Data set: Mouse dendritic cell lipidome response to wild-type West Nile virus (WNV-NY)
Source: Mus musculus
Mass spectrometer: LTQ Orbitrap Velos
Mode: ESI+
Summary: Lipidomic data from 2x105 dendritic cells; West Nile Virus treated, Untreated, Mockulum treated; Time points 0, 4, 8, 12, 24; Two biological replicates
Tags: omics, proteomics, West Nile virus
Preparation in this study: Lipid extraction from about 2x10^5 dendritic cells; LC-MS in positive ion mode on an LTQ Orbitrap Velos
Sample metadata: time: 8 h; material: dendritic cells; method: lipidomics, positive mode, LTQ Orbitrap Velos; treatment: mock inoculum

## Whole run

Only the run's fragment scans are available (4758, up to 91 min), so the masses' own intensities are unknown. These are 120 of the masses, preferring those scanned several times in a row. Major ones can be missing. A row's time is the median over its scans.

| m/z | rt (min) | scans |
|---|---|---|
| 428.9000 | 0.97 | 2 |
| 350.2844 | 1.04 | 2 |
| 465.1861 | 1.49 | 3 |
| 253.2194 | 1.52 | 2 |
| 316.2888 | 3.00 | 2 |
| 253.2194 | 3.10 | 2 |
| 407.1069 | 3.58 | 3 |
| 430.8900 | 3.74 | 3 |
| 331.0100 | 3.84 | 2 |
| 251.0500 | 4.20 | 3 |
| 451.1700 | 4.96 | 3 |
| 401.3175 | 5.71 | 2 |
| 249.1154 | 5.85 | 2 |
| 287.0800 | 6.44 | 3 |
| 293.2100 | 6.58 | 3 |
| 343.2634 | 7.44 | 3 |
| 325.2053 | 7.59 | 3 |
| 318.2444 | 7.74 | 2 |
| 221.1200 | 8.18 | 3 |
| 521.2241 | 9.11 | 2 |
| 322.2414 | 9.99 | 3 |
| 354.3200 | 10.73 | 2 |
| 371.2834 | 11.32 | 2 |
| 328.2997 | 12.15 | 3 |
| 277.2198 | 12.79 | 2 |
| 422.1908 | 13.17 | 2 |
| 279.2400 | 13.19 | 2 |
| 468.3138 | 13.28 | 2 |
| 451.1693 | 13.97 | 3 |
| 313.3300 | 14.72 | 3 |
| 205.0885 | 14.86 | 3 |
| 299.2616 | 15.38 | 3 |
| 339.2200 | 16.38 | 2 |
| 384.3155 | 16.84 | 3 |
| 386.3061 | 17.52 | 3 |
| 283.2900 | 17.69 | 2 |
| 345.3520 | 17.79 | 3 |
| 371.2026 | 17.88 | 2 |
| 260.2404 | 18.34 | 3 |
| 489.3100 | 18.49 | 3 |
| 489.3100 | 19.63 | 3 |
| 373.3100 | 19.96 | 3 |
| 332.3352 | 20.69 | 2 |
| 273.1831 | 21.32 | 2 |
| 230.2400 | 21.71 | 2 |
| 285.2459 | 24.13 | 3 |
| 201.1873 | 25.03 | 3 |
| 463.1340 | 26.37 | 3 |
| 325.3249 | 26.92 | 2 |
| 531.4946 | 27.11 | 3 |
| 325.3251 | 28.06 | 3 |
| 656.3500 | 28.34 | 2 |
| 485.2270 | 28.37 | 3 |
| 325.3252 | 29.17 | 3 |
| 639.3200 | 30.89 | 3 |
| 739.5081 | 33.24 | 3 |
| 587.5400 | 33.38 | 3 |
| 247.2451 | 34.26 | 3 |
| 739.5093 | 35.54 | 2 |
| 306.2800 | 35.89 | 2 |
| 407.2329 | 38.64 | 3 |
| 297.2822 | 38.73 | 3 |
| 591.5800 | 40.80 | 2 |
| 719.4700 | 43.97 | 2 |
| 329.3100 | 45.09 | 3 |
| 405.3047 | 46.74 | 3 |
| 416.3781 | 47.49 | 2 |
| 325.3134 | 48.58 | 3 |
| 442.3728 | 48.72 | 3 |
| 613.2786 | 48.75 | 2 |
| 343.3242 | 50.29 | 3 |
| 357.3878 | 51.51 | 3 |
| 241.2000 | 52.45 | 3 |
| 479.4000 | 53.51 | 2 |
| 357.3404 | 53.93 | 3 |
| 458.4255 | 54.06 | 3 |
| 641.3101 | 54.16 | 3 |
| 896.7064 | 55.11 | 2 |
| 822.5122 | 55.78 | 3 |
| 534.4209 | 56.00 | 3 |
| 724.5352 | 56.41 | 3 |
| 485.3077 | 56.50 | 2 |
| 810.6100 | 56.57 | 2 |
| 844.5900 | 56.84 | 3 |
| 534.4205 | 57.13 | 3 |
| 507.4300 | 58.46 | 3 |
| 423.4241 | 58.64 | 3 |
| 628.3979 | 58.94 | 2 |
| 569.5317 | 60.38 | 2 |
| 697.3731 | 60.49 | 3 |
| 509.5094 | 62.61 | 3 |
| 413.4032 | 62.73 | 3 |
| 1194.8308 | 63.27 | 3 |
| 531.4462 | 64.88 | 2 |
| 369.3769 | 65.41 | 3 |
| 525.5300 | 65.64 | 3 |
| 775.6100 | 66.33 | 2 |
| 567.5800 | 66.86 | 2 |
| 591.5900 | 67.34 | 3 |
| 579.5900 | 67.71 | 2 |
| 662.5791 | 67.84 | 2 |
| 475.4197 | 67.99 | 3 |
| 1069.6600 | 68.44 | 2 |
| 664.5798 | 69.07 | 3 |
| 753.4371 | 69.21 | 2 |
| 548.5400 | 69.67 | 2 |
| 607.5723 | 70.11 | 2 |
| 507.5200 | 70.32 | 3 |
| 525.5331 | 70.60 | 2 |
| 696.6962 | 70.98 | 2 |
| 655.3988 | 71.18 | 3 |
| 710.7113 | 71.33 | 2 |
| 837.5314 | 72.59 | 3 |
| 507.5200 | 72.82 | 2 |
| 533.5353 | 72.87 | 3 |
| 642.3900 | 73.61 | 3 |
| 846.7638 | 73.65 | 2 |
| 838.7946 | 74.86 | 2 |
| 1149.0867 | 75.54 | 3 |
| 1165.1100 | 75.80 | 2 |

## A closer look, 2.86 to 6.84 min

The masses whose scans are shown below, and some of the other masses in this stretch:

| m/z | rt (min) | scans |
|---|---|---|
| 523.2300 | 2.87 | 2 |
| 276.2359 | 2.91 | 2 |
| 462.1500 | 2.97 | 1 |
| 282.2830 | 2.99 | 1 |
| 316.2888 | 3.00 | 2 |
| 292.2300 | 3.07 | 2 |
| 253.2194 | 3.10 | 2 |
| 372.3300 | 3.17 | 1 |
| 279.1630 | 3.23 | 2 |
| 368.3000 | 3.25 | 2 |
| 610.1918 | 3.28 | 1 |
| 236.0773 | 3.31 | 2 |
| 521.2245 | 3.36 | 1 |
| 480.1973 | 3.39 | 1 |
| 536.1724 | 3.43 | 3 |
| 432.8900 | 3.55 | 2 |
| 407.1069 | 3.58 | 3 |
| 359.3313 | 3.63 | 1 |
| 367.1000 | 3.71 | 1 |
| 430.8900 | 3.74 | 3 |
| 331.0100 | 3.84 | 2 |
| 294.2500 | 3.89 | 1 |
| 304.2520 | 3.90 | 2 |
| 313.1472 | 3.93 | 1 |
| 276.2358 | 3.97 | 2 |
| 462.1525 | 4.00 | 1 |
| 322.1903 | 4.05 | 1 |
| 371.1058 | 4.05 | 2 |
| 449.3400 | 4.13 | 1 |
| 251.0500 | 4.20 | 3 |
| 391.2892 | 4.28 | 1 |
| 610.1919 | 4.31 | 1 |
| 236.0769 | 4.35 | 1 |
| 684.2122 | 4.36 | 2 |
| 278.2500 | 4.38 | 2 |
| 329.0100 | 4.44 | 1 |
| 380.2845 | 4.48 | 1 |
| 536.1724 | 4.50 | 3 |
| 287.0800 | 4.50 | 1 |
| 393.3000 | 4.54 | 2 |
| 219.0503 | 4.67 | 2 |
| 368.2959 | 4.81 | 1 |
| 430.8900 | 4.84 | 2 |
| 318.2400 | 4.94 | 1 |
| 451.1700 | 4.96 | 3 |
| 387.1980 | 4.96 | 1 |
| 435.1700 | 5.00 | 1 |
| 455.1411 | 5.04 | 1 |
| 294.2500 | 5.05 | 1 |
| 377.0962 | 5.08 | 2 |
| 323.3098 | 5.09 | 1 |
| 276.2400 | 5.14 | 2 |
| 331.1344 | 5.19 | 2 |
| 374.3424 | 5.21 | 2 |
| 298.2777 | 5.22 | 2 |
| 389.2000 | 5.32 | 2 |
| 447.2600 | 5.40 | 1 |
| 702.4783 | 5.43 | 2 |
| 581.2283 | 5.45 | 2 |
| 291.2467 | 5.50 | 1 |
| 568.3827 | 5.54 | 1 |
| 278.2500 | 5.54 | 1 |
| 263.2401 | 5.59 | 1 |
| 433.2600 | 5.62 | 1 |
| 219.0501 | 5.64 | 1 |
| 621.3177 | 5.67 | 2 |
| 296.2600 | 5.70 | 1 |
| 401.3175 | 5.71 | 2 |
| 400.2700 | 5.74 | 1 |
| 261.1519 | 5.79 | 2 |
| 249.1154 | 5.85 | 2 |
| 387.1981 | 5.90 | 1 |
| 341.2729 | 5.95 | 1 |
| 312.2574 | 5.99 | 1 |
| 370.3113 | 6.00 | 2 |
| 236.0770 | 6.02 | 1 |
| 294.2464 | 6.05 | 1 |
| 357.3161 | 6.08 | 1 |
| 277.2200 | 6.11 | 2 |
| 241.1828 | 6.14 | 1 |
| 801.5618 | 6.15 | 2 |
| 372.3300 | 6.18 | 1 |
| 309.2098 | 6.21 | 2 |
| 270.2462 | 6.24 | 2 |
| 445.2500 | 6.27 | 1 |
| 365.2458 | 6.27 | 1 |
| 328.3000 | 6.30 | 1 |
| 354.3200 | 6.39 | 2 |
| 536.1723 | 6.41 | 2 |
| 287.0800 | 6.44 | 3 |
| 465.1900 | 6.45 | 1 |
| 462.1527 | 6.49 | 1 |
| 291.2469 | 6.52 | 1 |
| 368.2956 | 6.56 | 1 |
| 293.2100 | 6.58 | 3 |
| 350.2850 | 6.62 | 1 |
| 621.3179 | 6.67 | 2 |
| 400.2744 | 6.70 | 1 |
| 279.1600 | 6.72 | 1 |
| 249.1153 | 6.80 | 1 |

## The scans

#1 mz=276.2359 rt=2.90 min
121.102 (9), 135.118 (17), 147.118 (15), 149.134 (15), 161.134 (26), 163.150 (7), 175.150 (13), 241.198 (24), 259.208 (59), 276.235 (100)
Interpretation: Composition C18H30NO+; not identified further.
Peak formulas, by exact mass: 121.102: C9H13+; 135.118: C10H15+; 147.118: C11H15+; 149.134: C11H17+; 161.134: C12H17+; 163.150: C12H19+; 175.150: C13H19+; 241.198: C18H25+ (loss of H2O + NH3); 259.208: C18H27O+ (loss of NH3); 276.235: precursor

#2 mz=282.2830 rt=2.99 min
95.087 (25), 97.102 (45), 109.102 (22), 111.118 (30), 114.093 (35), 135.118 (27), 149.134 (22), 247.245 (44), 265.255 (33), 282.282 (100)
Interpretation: Tentatively the lipid FA 18:1 amide (C18H35NO, [M+H]+).
Peak formulas, by exact mass: 95.087: C7H11+; 97.102: C7H13+; 109.102: C8H13+; 111.118: C8H15+; 114.093: C6H12NO+; 135.118: C10H15+; 149.134: C11H17+; 247.245: C18H31+ (loss of H2O + NH3); 265.255: C18H33O+ (loss of NH3); 282.282: precursor

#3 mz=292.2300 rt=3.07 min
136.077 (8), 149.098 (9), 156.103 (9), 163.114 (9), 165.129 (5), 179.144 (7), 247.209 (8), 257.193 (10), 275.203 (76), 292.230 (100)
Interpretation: Composition C18H30NO2+; not identified further.
Peak formulas, by exact mass: 136.077: C8H10NO+; 149.098: C10H13O+; 156.103: C8H14NO2+; 163.114: C11H15O+; 165.129: C11H17O+; 179.144: C12H19O+; 247.209: C17H27O+ (loss of CH3NO); 257.193: C18H25O+ (loss of H2O + NH3); 275.203: C18H27O2+ (loss of NH3); 292.230: precursor

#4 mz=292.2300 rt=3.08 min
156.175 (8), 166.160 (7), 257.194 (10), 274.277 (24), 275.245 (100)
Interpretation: Composition C18H30NO2+; not identified further. This scan alone may not settle the call. Some main peaks are unassigned, so the spectrum may be mixed.

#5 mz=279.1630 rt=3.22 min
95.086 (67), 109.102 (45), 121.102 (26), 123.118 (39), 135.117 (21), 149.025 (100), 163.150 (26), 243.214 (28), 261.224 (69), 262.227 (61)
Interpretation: C16H23O4+; most likely C16H22O4 as [M+H]+. No structure assigned. Class: Benzene and substituted derivatives.
Peak formulas, by exact mass: 95.086: C7H11+; 109.102: C8H13+; 121.102: C9H13+; 123.118: C9H15+; 135.117: C10H15+; 149.025: C8H5O3+; 163.150: C12H19+

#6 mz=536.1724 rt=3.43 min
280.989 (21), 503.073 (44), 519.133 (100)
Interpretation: Reads as siloxane background ion. This scan alone may not settle the call.

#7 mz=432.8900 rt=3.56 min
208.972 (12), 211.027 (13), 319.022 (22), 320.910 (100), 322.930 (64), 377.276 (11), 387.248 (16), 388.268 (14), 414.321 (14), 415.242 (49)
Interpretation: Reads as inorganic or metal-containing ion. This scan alone may not settle the call.

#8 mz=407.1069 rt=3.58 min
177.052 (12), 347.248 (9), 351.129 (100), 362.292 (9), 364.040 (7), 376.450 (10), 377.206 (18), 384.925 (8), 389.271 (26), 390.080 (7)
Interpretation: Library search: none. Formula candidates: C11H24N2O12P+ 0.14.

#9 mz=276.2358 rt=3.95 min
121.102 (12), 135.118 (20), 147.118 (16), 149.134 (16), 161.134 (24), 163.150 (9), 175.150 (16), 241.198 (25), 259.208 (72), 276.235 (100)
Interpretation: Composition C18H30NO+; not identified further.
Peak formulas, by exact mass: 121.102: C9H13+; 135.118: C10H15+; 147.118: C11H15+; 149.134: C11H17+; 161.134: C12H17+; 163.150: C12H19+; 175.150: C13H19+; 241.198: C18H25+ (loss of H2O + NH3); 259.208: C18H27O+ (loss of NH3); 276.235: precursor

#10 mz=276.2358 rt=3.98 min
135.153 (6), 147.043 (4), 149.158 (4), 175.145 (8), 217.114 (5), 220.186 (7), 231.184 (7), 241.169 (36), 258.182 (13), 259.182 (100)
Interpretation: Composition C18H30NO+; not identified further. This scan alone may not settle the call. Some main peaks are unassigned, so the spectrum may be mixed.

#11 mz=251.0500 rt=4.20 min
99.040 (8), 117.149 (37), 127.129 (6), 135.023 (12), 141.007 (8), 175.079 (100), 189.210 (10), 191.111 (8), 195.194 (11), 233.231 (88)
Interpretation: Reads as inorganic or metal-containing ion. This scan alone may not settle the call.

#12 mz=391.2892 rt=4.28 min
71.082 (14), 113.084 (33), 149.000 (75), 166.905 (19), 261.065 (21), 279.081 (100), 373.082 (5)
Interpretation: Best ion formula, uncertain: C24H39O4+. Another ion of the same compound would help confirm this. Some main peaks are unassigned, so the spectrum may be mixed.

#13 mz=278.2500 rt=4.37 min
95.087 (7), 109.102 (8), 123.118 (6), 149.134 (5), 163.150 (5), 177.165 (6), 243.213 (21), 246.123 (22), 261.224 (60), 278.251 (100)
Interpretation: Composition C18H32NO+; not identified further.
Peak formulas, by exact mass: 95.087: C7H11+; 109.102: C8H13+; 123.118: C9H15+; 149.134: C11H17+; 163.150: C12H19+; 177.165: C13H21+; 243.213: C18H27+ (loss of H2O + NH3); 261.224: C18H29O+ (loss of NH3); 278.251: precursor

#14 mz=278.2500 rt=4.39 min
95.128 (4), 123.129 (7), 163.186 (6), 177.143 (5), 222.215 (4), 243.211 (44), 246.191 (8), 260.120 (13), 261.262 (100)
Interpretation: Composition C18H32NO+; not identified further. This scan alone may not settle the call. Some main peaks are unassigned, so the spectrum may be mixed.

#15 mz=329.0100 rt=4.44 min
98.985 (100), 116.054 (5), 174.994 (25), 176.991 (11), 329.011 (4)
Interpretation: Best ion formula, uncertain: C9H19Cl3O4P+. What was isolated is the M+2 isotope of that ion.

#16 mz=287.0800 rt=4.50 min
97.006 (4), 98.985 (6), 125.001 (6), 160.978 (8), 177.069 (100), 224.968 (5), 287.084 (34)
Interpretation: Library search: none. Formula candidates: C11H16N2O5P+ 0.10.

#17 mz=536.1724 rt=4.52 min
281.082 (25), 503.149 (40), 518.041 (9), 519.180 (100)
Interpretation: Reads as siloxane background ion. This scan alone may not settle the call.

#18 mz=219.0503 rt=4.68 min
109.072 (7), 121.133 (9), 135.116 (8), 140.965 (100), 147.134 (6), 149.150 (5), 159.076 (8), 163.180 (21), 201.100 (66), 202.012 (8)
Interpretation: Composition C12H11O2S+; not identified further. This scan alone may not settle the call. Some main peaks are unassigned, so the spectrum may be mixed.

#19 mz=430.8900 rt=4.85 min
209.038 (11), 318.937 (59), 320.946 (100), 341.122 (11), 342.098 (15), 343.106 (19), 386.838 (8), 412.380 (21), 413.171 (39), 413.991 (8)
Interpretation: Reads as inorganic or metal-containing ion. This scan alone may not settle the call.

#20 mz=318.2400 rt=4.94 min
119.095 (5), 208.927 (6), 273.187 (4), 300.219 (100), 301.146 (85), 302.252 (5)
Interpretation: Best ion formula, uncertain: C18H33NNaO2+. Another ion of the same compound would help confirm this. Some main peaks are unassigned, so the spectrum may be mixed.

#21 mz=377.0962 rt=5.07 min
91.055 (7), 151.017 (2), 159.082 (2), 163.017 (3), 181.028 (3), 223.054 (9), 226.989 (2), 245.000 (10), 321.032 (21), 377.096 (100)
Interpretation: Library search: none. Formula: undetermined. Losses from the precursor: C4H8 to 321.032. By mass alone: 91.055 C7H7+. Often a marker: 91.055 (benzyl or tropylium); isomers are possible.

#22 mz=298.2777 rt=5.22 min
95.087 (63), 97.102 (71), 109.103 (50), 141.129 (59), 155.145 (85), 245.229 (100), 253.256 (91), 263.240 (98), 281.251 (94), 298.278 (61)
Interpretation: Composition C18H36NO2+; not identified further.
Peak formulas, by exact mass: 95.087: C7H11+; 97.102: C7H13+; 109.103: C8H13+; 141.129: C9H17O+; 155.145: C10H19O+; 245.229: C18H29+ (loss of 2 H2O + NH3); 253.256: C17H33O+ (loss of CH3NO); 263.240: C18H31O+ (loss of H2O + NH3); 281.251: C18H33O2+ (loss of NH3); 298.278: precursor

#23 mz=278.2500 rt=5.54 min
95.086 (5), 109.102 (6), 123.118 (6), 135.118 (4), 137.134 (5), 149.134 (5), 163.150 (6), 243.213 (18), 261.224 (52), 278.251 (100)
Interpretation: Composition C18H32NO+; not identified further.
Peak formulas, by exact mass: 95.086: C7H11+; 109.102: C8H13+; 123.118: C9H15+; 135.118: C10H15+; 137.134: C10H17+; 149.134: C11H17+; 163.150: C12H19+; 243.213: C18H27+ (loss of H2O + NH3); 261.224: C18H29O+ (loss of NH3); 278.251: precursor

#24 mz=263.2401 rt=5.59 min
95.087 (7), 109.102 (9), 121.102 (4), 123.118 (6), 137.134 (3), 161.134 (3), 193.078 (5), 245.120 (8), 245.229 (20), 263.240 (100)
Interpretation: C18H31O+; most likely C18H32O2 as [M+H-H2O]+. No structure assigned. Class: Fatty Acyls.
Peak formulas, by exact mass: 95.087: C7H11+; 109.102: C8H13+; 121.102: C9H13+; 123.118: C9H15+; 137.134: C10H17+; 161.134: C12H17+; 245.229: C18H29+ (loss of H2O); 263.240: precursor

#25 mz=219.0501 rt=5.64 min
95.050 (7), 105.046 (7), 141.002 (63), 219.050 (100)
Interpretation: C12H11O2S+; most likely C12H10O2S as [M+H]+. No structure assigned. Class: Benzene and substituted derivatives.
Structure candidates for C12H10O2S [M+H]+, most likely first: Diphenylsulfone, O=S(=O)(c1ccccc1)c1ccccc1, p=44%; other, p=56%
Peak formulas, by exact mass: 95.050: C6H7O+; 141.002: C6H5O2S+ (loss of C6H6); 219.050: precursor

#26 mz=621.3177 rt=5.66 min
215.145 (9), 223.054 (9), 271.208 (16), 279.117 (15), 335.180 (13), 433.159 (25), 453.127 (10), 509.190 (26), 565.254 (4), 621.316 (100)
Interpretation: C33H51O7P2+; most likely C33H50O7P2 as [M+H]+. No structure assigned. Class: Benzene and substituted derivatives.
Peak formulas, by exact mass: 215.145: C15H19O+; 271.208: C19H27O+; 433.159: C19H31O7P2+; 453.127: C21H27O7P2+; 509.190: C25H35O7P2+; 565.254: C29H43O7P2+ (loss of C4H8); 621.316: precursor

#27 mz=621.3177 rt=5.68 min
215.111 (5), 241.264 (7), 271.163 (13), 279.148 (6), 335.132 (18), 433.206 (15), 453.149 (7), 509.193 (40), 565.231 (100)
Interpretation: Composition C33H51O7P2+; not identified further. This scan alone may not settle the call.

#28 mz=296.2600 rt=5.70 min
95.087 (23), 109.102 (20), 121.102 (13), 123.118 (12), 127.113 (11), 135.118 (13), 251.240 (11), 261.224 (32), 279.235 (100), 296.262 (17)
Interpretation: Composition C18H34NO2+; not identified further.
Peak formulas, by exact mass: 95.087: C7H11+; 109.102: C8H13+; 121.102: C9H13+; 123.118: C9H15+; 127.113: C8H15O+; 135.118: C10H15+; 251.240: C17H31O+ (loss of CH3NO); 261.224: C18H29O+ (loss of H2O + NH3); 279.235: C18H31O2+ (loss of NH3); 296.262: precursor

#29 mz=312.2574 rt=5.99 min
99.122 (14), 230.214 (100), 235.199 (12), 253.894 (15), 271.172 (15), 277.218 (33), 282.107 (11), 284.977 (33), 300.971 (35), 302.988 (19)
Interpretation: Composition C18H34NO3+; not identified further. This scan alone may not settle the call.

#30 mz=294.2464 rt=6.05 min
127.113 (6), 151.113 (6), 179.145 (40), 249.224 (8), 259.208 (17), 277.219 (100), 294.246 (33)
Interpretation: Composition C18H32NO2+; not identified further.
Peak formulas, by exact mass: 127.113: C8H15O+; 151.113: C10H15O+; 179.145: C12H19O+; 249.224: C17H29O+ (loss of CH3NO); 259.208: C18H27O+ (loss of H2O + NH3); 277.219: C18H29O2+ (loss of NH3); 294.246: precursor

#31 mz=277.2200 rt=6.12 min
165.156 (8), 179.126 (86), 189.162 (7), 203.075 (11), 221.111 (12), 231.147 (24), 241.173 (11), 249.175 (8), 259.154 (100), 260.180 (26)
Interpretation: Best ion formula, uncertain: C18H29O2+. This scan alone may not settle the call. Some main peaks are unassigned, so the spectrum may be mixed.

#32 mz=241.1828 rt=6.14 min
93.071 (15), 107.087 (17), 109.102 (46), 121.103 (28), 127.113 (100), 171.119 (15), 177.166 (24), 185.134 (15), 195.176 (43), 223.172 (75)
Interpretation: C14H25O3+; most likely C14H24O3 as [M+H]+. No structure assigned.
Peak formulas, by exact mass: 93.071: C7H9+; 107.087: C8H11+; 109.102: C8H13+; 121.103: C9H13+; 127.113: C8H15O+; 171.119: C13H15+; 177.166: C13H21+ (loss of CH2O2 + H2O); 195.176: C13H23O+ (loss of CH2O2); 223.172: C14H23O2+ (loss of H2O)

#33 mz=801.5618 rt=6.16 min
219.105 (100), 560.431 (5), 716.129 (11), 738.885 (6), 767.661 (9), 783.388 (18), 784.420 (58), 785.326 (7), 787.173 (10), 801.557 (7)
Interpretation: Tentatively Irganox 3114, CC(C)(C)c1cc(Cn2c(=O)n(Cc3cc(C(C)(C)C)c(O)c(C(C)(C)C)c3)c(=O)n(Cc3cc(C(C)(C)C)c(O)c(C(C)(C)C)c3)c2=O)cc(C(C)(C)C)c1O or a related isomer (C48H69N3O6, [M+NH4]+). This scan alone may not settle the call.
Structure candidates for C48H69N3O6 [M+NH4]+, most likely first: Irganox 3114, CC(C)(C)c1cc(Cn2c(=O)n(Cc3cc(C(C)(C)C)c(O)c(C(C)(C)C)c3)c(=O)n(Cc3cc(C(C)(C)C)c(O)c(C(C)(C)C)c3)c2=O)cc(C(C)(C)C)c1O, p=33%; other, p=67%
Peak formulas, by exact mass: 219.105: C13H15O3+; 801.557: precursor

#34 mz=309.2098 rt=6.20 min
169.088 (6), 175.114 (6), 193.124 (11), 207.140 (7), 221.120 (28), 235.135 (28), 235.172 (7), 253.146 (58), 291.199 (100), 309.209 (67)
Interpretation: Composition C18H29O4+; not identified further.
Peak formulas, by exact mass: 169.088: C9H13O3+; 175.114: C12H15O+; 193.124: C12H17O2+; 207.140: C13H19O2+; 221.120: C13H17O3+ (loss of C5H12O); 235.135: C14H19O3+ (loss of C4H10O); 235.172: C15H23O2+ (loss of C3H6O2); 253.146: C14H21O4+ (loss of C4H8); 291.199: C18H27O3+ (loss of H2O); 309.209: precursor

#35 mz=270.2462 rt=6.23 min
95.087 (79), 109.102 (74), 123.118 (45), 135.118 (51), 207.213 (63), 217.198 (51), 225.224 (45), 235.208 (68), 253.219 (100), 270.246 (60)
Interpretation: Composition C16H32NO2+; not identified further.
Peak formulas, by exact mass: 95.087: C7H11+; 109.102: C8H13+; 123.118: C9H15+; 135.118: C10H15+; 207.213: C15H27+ (loss of CH5NO2); 217.198: C16H25+ (loss of 2 H2O + NH3); 225.224: C15H29O+ (loss of CH3NO); 235.208: C16H27O+ (loss of H2O + NH3); 253.219: C16H29O2+ (loss of NH3); 270.246: precursor

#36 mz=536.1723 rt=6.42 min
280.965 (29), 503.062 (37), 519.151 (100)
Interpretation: Reads as siloxane background ion. This scan alone may not settle the call.

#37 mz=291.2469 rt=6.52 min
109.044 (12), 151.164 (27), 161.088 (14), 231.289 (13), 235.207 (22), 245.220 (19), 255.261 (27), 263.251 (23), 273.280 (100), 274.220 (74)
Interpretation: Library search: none. Formula: undetermined. Losses from the precursor: NH3 to 274.220, CO to 263.251.

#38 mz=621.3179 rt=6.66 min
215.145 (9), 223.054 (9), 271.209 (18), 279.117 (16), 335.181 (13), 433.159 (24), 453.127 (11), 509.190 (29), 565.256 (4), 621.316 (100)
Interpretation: C33H51O7P2+; most likely C33H50O7P2 as [M+H]+. No structure assigned. Class: Benzene and substituted derivatives.
Peak formulas, by exact mass: 215.145: C15H19O+; 223.054: C11H12O3P+; 271.209: C19H27O+; 433.159: C19H31O7P2+; 453.127: C21H27O7P2+; 509.190: C25H35O7P2+; 565.256: C29H43O7P2+ (loss of C4H8); 621.316: precursor

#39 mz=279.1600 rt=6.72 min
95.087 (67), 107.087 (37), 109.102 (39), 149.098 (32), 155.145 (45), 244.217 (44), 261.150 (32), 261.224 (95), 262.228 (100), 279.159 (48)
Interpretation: C16H23O4+; most likely C16H22O4 as [M+H]+. No structure assigned. Class: Benzene and substituted derivatives.
Structure candidates for C16H22O4 [M+H]+, most likely first: Dibutyl phthalate, CCCCOC(=O)c1ccccc1C(=O)OCCCC, p=14%; Diisobutyl phthalate, CC(C)COC(=O)c1ccccc1C(=O)OCC(C)C, p=11%; MEHP, CCCCC(CC)COC(=O)c1ccccc1C(=O)O, p=4%; Octyl hydrogen phthalate, CCCCCCCCOC(=O)c1ccccc1C(=O)O, p=3%; other, p=68%
Peak formulas, by exact mass: 95.087: C7H11+; 107.087: C8H11+; 109.102: C8H13+; 149.098: C10H13O+; 155.145: C10H19O+; 261.150: C16H21O3+ (loss of H2O); 279.159: precursor

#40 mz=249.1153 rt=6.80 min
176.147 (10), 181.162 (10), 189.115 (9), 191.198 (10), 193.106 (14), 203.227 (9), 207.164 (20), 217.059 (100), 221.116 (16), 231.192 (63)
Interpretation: Best ion formula, uncertain: C14H17O4+. This scan alone may not settle the call. Some main peaks are unassigned, so the spectrum may be mixed.

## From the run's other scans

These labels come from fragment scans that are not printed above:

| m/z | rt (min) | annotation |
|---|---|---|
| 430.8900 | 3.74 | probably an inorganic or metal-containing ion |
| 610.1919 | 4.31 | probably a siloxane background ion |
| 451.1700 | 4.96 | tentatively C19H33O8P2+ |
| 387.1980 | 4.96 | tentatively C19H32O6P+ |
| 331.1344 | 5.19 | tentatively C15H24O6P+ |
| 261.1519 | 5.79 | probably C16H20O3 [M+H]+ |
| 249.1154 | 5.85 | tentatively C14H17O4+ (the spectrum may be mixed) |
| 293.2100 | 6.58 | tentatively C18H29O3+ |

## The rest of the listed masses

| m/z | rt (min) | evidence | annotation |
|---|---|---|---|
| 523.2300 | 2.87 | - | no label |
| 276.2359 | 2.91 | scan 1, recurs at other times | C18H30NO+ (perhaps background, or a peak's tail) |
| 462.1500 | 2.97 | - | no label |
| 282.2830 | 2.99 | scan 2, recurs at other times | tentatively FA 18:1 amide, C18H35NO [M+H]+, usually a lab contaminant (perhaps background, or a peak's tail) |
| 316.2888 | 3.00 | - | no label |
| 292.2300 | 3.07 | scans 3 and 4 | C18H30NO2+ |
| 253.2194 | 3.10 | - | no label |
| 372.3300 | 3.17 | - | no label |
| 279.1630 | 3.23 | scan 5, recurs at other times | probably C16H22O4 [M+H]+ (perhaps background, or a peak's tail) |
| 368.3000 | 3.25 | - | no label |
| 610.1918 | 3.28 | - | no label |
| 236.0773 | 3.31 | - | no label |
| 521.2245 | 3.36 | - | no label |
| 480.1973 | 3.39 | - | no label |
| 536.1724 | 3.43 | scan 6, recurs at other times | probably a siloxane background ion (perhaps background, or a peak's tail) |
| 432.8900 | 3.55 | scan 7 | probably an inorganic or metal-containing ion |
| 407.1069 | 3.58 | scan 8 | no label |
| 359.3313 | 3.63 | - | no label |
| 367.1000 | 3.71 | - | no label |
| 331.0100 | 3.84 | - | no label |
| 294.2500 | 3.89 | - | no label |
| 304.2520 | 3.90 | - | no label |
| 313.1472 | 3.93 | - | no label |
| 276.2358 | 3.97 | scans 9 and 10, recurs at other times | C18H30NO+ (perhaps background, or a peak's tail) |
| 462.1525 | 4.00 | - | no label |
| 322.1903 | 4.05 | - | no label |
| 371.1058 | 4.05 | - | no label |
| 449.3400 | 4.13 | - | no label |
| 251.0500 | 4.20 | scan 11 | probably an inorganic or metal-containing ion |
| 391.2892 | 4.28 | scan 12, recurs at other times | tentatively C24H39O4+ (the spectrum may be mixed) (perhaps background, or a peak's tail) |
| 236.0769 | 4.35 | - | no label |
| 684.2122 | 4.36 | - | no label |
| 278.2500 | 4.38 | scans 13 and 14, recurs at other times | C18H32NO+ (perhaps background, or a peak's tail) |
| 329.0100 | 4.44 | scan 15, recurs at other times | perhaps an isotope peak of C9H19Cl3O4P+ (perhaps background, or a peak's tail) |
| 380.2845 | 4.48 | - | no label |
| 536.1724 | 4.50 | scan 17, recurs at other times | probably a siloxane background ion (perhaps background, or a peak's tail) |
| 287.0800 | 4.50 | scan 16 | no label |
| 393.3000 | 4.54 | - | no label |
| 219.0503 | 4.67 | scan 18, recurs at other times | probably C12H11O2S+ (the spectrum may be mixed) (perhaps background, or a peak's tail) |
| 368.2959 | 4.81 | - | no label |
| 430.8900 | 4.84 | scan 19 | probably an inorganic or metal-containing ion |
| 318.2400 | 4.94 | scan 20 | tentatively C18H33NNaO2+ (the spectrum may be mixed) |
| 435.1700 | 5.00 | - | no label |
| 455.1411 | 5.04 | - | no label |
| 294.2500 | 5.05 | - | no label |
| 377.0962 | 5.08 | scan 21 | no label |
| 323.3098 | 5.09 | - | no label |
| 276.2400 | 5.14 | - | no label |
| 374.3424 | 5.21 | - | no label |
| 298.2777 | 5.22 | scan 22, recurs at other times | C18H36NO2+ (perhaps background, or a peak's tail) |
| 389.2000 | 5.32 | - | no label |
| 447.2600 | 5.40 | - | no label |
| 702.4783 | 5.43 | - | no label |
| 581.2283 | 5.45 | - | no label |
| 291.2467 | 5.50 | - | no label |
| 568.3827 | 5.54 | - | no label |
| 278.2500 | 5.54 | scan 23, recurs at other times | C18H32NO+ (perhaps background, or a peak's tail) |
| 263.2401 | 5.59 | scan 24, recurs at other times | probably C18H32O2 [M+H-H2O]+ (perhaps background, or a peak's tail) |
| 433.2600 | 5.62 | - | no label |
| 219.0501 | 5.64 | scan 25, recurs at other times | probably C12H10O2S [M+H]+ (perhaps background, or a peak's tail) |
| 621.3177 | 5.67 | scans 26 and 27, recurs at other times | probably C33H50O7P2 [M+H]+ (perhaps background, or a peak's tail) |
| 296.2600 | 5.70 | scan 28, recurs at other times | C18H34NO2+ (perhaps background, or a peak's tail) |
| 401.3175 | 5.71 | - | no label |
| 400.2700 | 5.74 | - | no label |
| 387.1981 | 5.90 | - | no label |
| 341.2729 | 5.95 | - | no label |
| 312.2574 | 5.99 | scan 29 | probably C18H34NO3+ |
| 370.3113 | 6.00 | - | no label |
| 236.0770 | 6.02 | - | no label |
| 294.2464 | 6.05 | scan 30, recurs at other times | C18H32NO2+ (perhaps background, or a peak's tail) |
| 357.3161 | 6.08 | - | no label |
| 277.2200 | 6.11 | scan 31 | tentatively C18H29O2+ (the spectrum may be mixed) |
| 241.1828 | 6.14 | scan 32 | probably C14H24O3 [M+H]+ |
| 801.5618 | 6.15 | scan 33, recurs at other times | tentatively Irganox 3114 or an isomer, C48H69N3O6 [M+NH4]+, usually a lab contaminant (perhaps background, or a peak's tail) |
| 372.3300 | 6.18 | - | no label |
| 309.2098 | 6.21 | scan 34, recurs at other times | C18H29O4+ (perhaps background, or a peak's tail) |
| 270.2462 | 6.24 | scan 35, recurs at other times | C16H32NO2+ (perhaps background, or a peak's tail) |
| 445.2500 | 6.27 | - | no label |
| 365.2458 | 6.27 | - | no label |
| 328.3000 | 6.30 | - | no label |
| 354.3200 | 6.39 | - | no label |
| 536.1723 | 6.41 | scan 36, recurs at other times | probably a siloxane background ion (perhaps background, or a peak's tail) |
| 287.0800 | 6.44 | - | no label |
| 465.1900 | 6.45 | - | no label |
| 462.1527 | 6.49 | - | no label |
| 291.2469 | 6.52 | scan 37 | no label |
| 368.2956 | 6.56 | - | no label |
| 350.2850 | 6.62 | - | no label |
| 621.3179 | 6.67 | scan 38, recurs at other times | probably C33H50O7P2 [M+H]+ (perhaps background, or a peak's tail) |
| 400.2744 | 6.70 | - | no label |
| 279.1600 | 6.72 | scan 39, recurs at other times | probably C16H22O4 [M+H]+ (perhaps background, or a peak's tail) |
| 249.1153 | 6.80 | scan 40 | tentatively C14H17O4+ (the spectrum may be mixed) |